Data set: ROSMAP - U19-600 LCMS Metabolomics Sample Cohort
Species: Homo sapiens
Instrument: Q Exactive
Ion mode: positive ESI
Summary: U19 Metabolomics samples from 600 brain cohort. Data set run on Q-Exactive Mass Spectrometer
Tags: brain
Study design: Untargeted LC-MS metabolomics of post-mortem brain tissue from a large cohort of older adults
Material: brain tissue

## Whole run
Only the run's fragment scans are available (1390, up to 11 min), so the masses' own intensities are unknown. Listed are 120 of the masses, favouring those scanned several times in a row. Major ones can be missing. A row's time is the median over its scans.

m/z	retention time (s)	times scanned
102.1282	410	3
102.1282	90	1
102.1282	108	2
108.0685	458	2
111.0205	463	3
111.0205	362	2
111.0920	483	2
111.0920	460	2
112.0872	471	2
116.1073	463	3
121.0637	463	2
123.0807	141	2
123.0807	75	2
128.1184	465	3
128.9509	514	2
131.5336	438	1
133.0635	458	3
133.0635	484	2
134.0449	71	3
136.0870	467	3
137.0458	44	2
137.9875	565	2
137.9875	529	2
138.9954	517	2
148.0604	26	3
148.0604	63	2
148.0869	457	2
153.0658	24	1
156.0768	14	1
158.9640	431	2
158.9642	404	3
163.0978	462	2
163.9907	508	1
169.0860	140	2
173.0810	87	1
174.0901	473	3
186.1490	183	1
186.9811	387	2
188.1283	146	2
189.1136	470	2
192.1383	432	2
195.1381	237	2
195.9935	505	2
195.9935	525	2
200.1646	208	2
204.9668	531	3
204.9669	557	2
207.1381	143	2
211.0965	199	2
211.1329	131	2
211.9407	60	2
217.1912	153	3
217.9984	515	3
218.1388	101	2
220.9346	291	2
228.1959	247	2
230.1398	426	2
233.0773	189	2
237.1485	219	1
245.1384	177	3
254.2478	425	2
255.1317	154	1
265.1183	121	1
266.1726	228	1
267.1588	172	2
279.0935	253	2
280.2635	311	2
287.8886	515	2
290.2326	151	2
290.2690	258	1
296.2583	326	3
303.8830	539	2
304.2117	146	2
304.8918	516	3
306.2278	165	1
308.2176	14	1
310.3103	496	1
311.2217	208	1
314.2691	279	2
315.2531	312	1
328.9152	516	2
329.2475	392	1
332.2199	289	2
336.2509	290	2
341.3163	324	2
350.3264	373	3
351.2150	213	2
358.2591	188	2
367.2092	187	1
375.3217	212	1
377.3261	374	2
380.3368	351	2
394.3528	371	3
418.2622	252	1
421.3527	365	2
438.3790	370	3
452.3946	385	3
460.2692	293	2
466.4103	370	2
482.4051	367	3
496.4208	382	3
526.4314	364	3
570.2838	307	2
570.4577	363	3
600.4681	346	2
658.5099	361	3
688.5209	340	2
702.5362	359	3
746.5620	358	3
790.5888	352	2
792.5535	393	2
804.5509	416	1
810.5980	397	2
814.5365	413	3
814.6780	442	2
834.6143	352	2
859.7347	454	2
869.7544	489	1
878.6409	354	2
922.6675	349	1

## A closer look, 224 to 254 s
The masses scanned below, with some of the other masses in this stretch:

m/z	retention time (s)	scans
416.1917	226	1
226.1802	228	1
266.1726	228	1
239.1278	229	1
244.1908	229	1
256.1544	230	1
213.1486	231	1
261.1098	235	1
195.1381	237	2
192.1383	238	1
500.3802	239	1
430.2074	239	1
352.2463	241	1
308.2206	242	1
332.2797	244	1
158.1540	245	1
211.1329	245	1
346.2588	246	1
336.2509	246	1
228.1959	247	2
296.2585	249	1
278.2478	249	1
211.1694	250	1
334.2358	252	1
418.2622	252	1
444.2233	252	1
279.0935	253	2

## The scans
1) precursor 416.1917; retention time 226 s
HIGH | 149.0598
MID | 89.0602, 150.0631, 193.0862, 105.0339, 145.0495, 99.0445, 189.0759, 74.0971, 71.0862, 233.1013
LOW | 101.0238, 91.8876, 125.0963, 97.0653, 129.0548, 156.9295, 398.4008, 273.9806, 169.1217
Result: Ion C19H30NO9+, likely [M+NH4]+ of C19H26O9; structure open. Estimated probability 0.97. Class: Benzene and substituted derivatives.
Assigned peaks:
  71.0862: C5H11+
  89.0602: C4H9O2+
  99.0445: C5H7O2+
  105.0339: C7H5O+
  145.0495: C6H9O4+
  149.0598: C9H9O2+
  189.0759: C8H13O5+
  193.0862: C11H13O3+
Structure candidates for C19H26O9 [M+NH4]+, most likely first:
  O=C(CCC(=O)OCCOCCOC(=O)c1ccccc1)OCCOCCO (in silico) 21%
  other 79%

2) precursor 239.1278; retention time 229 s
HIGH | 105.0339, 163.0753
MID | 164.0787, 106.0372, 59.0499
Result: Ion C13H19O4+, likely [M+H]+ of C13H18O4; structure open. Estimated probability 0.96.
Assigned peaks:
  59.0499: C3H7O+
  105.0339: C7H5O+
  163.0753: C10H11O2+ loss of C3H8O2

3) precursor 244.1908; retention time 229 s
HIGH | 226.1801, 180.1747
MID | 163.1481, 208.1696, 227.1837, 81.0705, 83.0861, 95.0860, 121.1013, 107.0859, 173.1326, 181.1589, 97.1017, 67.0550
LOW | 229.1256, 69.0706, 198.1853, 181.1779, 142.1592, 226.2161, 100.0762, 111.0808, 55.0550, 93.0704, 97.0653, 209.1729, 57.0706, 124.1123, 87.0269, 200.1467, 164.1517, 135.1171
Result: Ion C13H26NO3+, likely [M+H]+ of C13H25NO3; structure open. Estimated probability 0.97.
Assigned peaks:
  67.0550: C5H7+
  69.0706: C5H9+
  81.0705: C6H9+
  83.0861: C6H11+
  95.0860: C7H11+
  97.1017: C7H13+
  100.0762: C5H10NO+
  107.0859: C8H11+
  121.1013: C9H13+
  142.1592: C9H20N+
  163.1481: C12H19+
  173.1326: C13H17+
  180.1747: C12H22N+ loss of CH2O2 + H2O
  181.1589: C12H21O+ loss of CH5NO2
  198.1853: C12H24NO+ loss of CH2O2
  208.1696: C13H22NO+ loss of 2 H2O
  226.1801: C13H24NO2+ loss of H2O
Structure candidates for C13H25NO3 [M+H]+, most likely first:
  13-amino-13-oxotridecanoic acid, NC(=O)CCCCCCCCCCCC(=O)O (in silico) 21%
  other 79%

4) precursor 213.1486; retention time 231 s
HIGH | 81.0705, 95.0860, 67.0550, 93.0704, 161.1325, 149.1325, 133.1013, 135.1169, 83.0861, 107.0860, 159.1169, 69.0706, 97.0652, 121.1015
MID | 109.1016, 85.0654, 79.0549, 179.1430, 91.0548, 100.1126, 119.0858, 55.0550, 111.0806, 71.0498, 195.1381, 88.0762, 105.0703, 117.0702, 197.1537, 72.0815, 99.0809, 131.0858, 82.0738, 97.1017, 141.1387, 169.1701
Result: The ion is C12H21O3+. Estimated probability 1.00.
Assigned peaks:
  55.0550: C4H7+
  67.0550: C5H7+
  69.0706: C5H9+
  71.0498: C4H7O+
  79.0549: C6H7+
  81.0705: C6H9+
  83.0861: C6H11+
  85.0654: C5H9O+
  91.0548: C7H7+
  93.0704: C7H9+
  95.0860: C7H11+
  97.0652: C6H9O+
  97.1017: C7H13+
  99.0809: C6H11O+
  105.0703: C8H9+
  107.0860: C8H11+
  109.1016: C8H13+
  111.0806: C7H11O+
  117.0702: C9H9+
  119.0858: C9H11+
  121.1015: C9H13+ loss of C3H8O3
  131.0858: C10H11+
  133.1013: C10H13+
  135.1169: C10H15+ loss of C2H6O3
  149.1325: C11H17+ loss of CH2O2 + H2O
  159.1169: C12H15+ loss of 3 H2O
  195.1381: C12H19O2+ loss of H2O
Structure candidates for C12H22O4 [M+H-H2O]+, most likely first:
  Dodecanedioic acid, O=C(O)CCCCCCCCCCC(=O)O 13%
  other 87%

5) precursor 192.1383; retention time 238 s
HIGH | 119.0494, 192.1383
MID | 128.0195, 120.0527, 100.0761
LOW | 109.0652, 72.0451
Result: The ion is C12H18NO+. Estimated probability 1.00. Class: Benzene and substituted derivatives.
Assigned peaks:
  100.0761: C5H10NO+ loss of C7H8
  119.0494: C8H7O+ loss of C4H11N
  192.1383: C12H18NO+ (precursor)

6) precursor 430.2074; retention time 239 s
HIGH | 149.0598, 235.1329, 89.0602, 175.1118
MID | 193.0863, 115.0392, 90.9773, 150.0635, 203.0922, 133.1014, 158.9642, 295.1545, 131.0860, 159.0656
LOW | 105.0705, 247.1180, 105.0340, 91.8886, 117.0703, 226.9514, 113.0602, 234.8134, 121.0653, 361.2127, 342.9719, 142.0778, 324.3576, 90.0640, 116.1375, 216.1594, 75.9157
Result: Ion C20H32NO9+, likely [M+NH4]+ of C20H28O9; structure open. Estimated probability 0.97.
Assigned peaks:
  89.0602: C4H9O2+
  105.0340: C7H5O+
  105.0705: C8H9+
  115.0392: C5H7O3+
  131.0860: C10H11+
  133.1014: C10H13+
  149.0598: C9H9O2+
  159.0656: C7H11O4+
  175.1118: C12H15O+
  193.0863: C11H13O3+
  203.0922: C9H15O5+
  235.1329: C14H19O3+
  247.1180: C11H19O6+
  295.1545: C16H23O5+
Structure candidates for C20H28O9 [M+NH4]+, most likely first:
  O=C(CCCC(=O)OCCOCCOC(=O)c1ccccc1)OCCOCCO (in silico) 12%
  other 88%

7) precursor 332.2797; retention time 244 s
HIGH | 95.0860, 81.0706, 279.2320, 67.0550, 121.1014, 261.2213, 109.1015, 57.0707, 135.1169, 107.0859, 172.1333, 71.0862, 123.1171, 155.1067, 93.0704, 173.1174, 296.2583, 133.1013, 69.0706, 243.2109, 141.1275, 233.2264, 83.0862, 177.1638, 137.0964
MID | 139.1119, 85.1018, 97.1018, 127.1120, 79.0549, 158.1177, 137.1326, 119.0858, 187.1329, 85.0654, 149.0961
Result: The ion is C18H38NO4+. Estimated probability 1.00.
Assigned peaks:
  57.0707: C4H9+
  67.0550: C5H7+
  69.0706: C5H9+
  71.0862: C5H11+
  79.0549: C6H7+
  81.0706: C6H9+
  83.0862: C6H11+
  85.0654: C5H9O+
  85.1018: C6H13+
  93.0704: C7H9+
  95.0860: C7H11+
  97.1018: C7H13+
  107.0859: C8H11+
  109.1015: C8H13+
  119.0858: C9H11+
  121.1014: C9H13+
  123.1171: C9H15+
  127.1120: C8H15O+
  133.1013: C10H13+
  135.1169: C10H15+
  137.0964: C9H13O+
  137.1326: C10H17+
  139.1119: C9H15O+
  141.1275: C9H17O+
  149.0961: C10H13O+
  155.1067: C9H15O2+
  158.1177: C8H16NO2+
  172.1333: C9H18NO2+
  173.1174: C9H17O3+
  177.1638: C13H21+
  187.1329: C10H19O3+
  233.2264: C17H29+
  243.2109: C18H27+
  261.2213: C18H29O+
  279.2320: C18H31O2+ loss of 2 H2O + NH3
  296.2583: C18H34NO2+ loss of 2 H2O

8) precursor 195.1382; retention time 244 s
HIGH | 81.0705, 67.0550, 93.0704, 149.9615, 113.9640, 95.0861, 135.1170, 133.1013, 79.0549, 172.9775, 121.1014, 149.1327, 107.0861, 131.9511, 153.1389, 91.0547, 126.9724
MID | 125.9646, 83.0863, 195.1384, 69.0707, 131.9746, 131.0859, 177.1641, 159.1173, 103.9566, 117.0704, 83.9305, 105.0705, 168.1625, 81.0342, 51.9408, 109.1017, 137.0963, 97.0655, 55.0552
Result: The ion is C12H19O2+. Estimated probability 1.00.
Assigned peaks:
  55.0552: C4H7+
  67.0550: C5H7+
  69.0707: C5H9+
  79.0549: C6H7+
  81.0342: C5H5O+
  81.0705: C6H9+
  83.0863: C6H11+
  91.0547: C7H7+
  93.0704: C7H9+
  95.0861: C7H11+
  97.0655: C6H9O+ loss of C6H10O
  105.0705: C8H9+ loss of C4H10O2
  107.0861: C8H11+ loss of C4H8O2
  109.1017: C8H13+ loss of C4H6O2
  117.0704: C9H9+
  121.1014: C9H13+ loss of C3H6O2
  131.0859: C10H11+
  133.1013: C10H13+ loss of C2H6O2
  135.1170: C10H15+ loss of C2H4O2
  137.0963: C9H13O+ loss of C3H6O
  149.1327: C11H17+ loss of CH2O2
  159.1173: C12H15+ loss of 2 H2O
  195.1384: C12H19O2+ (precursor)

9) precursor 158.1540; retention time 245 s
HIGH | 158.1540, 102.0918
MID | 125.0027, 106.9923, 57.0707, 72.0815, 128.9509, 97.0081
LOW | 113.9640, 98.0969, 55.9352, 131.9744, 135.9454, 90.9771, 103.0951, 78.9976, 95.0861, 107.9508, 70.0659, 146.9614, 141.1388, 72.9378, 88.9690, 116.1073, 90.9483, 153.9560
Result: The ion is C9H20NO+. Estimated probability 1.00.
Assigned peaks:
  57.0707: C4H9+
  72.0815: C4H10N+ loss of C5H10O
  95.0861: C7H11+
  98.0969: C6H12N+ loss of C3H8O
  102.0918: C5H12NO+ loss of C4H8
  158.1540: C9H20NO+ (precursor)

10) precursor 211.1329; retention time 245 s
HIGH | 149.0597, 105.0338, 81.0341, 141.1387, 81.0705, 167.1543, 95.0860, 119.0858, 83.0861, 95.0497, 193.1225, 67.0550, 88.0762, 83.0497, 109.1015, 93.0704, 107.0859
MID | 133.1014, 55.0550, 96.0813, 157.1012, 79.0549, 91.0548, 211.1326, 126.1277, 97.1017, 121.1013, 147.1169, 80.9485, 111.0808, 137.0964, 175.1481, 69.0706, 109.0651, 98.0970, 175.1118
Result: Formula only (level 4): ion C12H19O3+; adduct uncertain.
Assigned peaks:
  55.0550: C4H7+
  67.0550: C5H7+
  69.0706: C5H9+
  79.0549: C6H7+
  81.0341: C5H5O+
  81.0705: C6H9+
  83.0497: C5H7O+
  83.0861: C6H11+
  91.0548: C7H7+
  93.0704: C7H9+
  95.0497: C6H7O+
  95.0860: C7H11+
  97.1017: C7H13+
  105.0338: C7H5O+
  107.0859: C8H11+
  109.0651: C7H9O+
  109.1015: C8H13+
  111.0808: C7H11O+
  119.0858: C9H11+ loss of C3H8O3
  121.1013: C9H13+ loss of C3H6O3
  133.1014: C10H13+ loss of C2H6O3
  137.0964: C9H13O+ loss of C3H6O2
  147.1169: C11H15+ loss of CH2O2 + H2O
  149.0597: C9H9O2+
  157.1012: C12H13+ loss of 3 H2O
  175.1118: C12H15O+ loss of 2 H2O
  193.1225: C12H17O2+ loss of H2O
  211.1326: C12H19O3+ (precursor)

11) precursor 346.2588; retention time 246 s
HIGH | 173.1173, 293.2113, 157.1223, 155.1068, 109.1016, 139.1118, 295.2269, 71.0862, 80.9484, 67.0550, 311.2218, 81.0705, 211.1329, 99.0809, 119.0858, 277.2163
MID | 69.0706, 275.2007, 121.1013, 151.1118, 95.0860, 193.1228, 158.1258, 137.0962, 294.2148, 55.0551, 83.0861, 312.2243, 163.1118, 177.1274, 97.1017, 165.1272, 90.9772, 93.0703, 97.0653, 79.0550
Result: Ion C18H36NO5+, likely [M+NH4]+ of C18H32O5; structure open. Estimated probability 0.95.
Assigned peaks:
  55.0551: C4H7+
  67.0550: C5H7+
  69.0706: C5H9+
  71.0862: C5H11+
  79.0550: C6H7+
  81.0705: C6H9+
  83.0861: C6H11+
  93.0703: C7H9+
  95.0860: C7H11+
  97.0653: C6H9O+
  97.1017: C7H13+
  99.0809: C6H11O+
  109.1016: C8H13+
  119.0858: C9H11+
  121.1013: C9H13+
  137.0962: C9H13O+
  139.1118: C9H15O+
  151.1118: C10H15O+
  155.1068: C9H15O2+
  157.1223: C9H17O2+
  163.1118: C11H15O+
  165.1272: C11H17O+
  173.1173: C9H17O3+
  177.1274: C12H17O+
  275.2007: C18H27O2+
  293.2113: C18H29O3+ loss of 2 H2O + NH3
  311.2218: C18H31O4+ loss of H2O + NH3

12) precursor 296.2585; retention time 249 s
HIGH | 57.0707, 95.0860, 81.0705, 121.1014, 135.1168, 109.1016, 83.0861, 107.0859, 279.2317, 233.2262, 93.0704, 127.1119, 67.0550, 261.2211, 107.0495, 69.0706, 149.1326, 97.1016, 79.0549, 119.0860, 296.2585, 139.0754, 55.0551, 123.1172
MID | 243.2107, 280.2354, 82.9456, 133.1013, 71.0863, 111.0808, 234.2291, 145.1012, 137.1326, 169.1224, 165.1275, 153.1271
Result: The ion is C18H34NO2+. Estimated probability 1.00.
Assigned peaks:
  55.0551: C4H7+
  57.0707: C4H9+
  67.0550: C5H7+
  69.0706: C5H9+
  71.0863: C5H11+
  79.0549: C6H7+
  81.0705: C6H9+
  83.0861: C6H11+
  93.0704: C7H9+
  95.0860: C7H11+
  97.1016: C7H13+
  107.0495: C7H7O+
  107.0859: C8H11+
  109.1016: C8H13+
  111.0808: C7H11O+
  119.0860: C9H11+
  121.1014: C9H13+
  123.1172: C9H15+
  127.1119: C8H15O+
  133.1013: C10H13+
  135.1168: C10H15+
  137.1326: C10H17+
  139.0754: C8H11O2+
  145.1012: C11H13+
  149.1326: C11H17+
  153.1271: C10H17O+
  165.1275: C11H17O+
  169.1224: C10H17O2+
  233.2262: C17H29+ loss of CH5NO2
  243.2107: C18H27+ loss of 2 H2O + NH3
  261.2211: C18H29O+ loss of H2O + NH3
  279.2317: C18H31O2+ loss of NH3
  296.2585: C18H34NO2+ (precursor)

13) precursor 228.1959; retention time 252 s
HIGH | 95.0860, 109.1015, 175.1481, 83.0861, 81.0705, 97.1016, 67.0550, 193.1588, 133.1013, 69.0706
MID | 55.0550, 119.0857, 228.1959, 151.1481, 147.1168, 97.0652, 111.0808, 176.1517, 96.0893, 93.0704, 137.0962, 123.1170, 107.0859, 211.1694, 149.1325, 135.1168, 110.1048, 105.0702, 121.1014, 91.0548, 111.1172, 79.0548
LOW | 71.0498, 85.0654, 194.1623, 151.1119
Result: The ion is C13H26NO2+. Estimated probability 1.00.
Assigned peaks:
  55.0550: C4H7+
  67.0550: C5H7+
  69.0706: C5H9+
  71.0498: C4H7O+
  79.0548: C6H7+
  81.0705: C6H9+
  83.0861: C6H11+
  85.0654: C5H9O+
  91.0548: C7H7+
  93.0704: C7H9+
  95.0860: C7H11+
  97.0652: C6H9O+
  97.1016: C7H13+
  105.0702: C8H9+
  107.0859: C8H11+
  109.1015: C8H13+
  111.0808: C7H11O+
  111.1172: C8H15+
  119.0857: C9H11+
  121.1014: C9H13+
  123.1170: C9H15+
  133.1013: C10H13+
  135.1168: C10H15+
  147.1168: C11H15+
  149.1325: C11H17+
  151.1481: C11H19+ loss of C2H7NO2
  175.1481: C13H19+ loss of 2 H2O + NH3
  193.1588: C13H21O+ loss of H2O + NH3
  211.1694: C13H23O2+ loss of NH3
  228.1959: C13H26NO2+ (precursor)

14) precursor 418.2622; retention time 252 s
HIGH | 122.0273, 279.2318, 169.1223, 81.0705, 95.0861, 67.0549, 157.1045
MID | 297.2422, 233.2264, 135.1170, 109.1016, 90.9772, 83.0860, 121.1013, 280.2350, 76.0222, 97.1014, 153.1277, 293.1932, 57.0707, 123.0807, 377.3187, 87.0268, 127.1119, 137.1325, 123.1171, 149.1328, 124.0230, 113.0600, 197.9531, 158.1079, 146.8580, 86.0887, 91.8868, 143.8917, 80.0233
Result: Ion C21H40NO5S+, likely [M+H]+ of C21H39NO5S; structure open. Estimated probability 0.94.
Assigned peaks:
  57.0707: C4H9+
  67.0549: C5H7+
  76.0222: C2H6NS+
  81.0705: C6H9+
  83.0860: C6H11+
  87.0268: C4H7S+
  95.0861: C7H11+
  97.1014: C7H13+
  109.1016: C8H13+
  113.0600: C6H9O2+
  121.1013: C9H13+
  122.0273: C3H8NO2S+
  123.0807: C8H11O+
  123.1171: C9H15+
  127.1119: C8H15O+
  135.1170: C10H15+
  137.1325: C10H17+
  149.1328: C11H17+
  153.1277: C10H17O+
  157.1045: C9H17S+
  169.1223: C10H17O2+
  233.2264: C17H29+
  279.2318: C18H31O2+
  293.1932: C18H29OS+

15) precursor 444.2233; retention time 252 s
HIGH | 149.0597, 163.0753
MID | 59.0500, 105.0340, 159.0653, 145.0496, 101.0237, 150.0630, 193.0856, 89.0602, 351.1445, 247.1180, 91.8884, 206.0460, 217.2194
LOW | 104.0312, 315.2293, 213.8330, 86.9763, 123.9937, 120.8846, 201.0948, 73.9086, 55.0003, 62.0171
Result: Ion C21H34NO9+, likely [M+NH4]+ of C21H30O9; structure open. Estimated probability 0.96.
Assigned peaks:
  59.0500: C3H7O+
  89.0602: C4H9O2+
  101.0237: C4H5O3+
  105.0340: C7H5O+
  145.0496: C6H9O4+
  149.0597: C9H9O2+
  159.0653: C7H11O4+
  163.0753: C10H11O2+
  193.0856: C11H13O3+
  206.0460: C10H8NO4+
  247.1180: C11H19O6+
  351.1445: C18H23O7+

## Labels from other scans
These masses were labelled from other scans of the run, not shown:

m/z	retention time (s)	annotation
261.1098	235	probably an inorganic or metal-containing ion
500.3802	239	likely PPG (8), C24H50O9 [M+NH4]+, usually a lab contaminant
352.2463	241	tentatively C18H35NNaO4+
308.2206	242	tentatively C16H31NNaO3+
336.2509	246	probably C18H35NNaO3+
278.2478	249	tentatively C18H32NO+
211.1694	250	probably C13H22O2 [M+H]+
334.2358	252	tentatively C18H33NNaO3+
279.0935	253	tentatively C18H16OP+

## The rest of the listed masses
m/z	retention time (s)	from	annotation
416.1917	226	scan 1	probably C19H26O9 [M+NH4]+
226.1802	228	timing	probably [M+H-H2O]+ of the molecule that gives 244.1908 (C13H25NO3)
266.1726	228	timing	probably [M+Na]+ of the molecule that gives 244.1908 (C13H25NO3)
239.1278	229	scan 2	probably C13H18O4 [M+H]+
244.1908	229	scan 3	probably C13H25NO3 [M+H]+
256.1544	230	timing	probably [M+NH4]+ of the molecule that gives 239.1278 (C13H18O4)
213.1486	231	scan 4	C12H21O3+
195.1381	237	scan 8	C12H19O2+
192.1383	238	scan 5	C12H18NO+
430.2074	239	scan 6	probably C20H28O9 [M+NH4]+
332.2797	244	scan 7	C18H38NO4+
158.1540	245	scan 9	C9H20NO+
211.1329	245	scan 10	C12H19O3+
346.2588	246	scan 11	probably C18H32O5 [M+NH4]+
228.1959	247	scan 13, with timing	probably [M+NH4]+ of the molecule that gives 211.1694 (C13H22O2)
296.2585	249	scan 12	C18H34NO2+
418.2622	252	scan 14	probably C21H39NO5S [M+H]+
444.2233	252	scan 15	probably C21H30O9 [M+NH4]+

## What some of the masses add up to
- At 229 s, 2 masses probably come from one molecule, C13H18O4: 239.1278 [M+H]+ and 256.1544 [M+NH4]+.
- At 229 s, 3 masses probably come from one molecule, C13H25NO3: 244.1908 [M+H]+, 266.1726 [M+Na]+ and 226.1802 [M+H-H2O]+.
- At 250 s, 2 masses probably come from one molecule, C13H22O2: 211.1694 [M+H]+ and 228.1959 [M+NH4]+.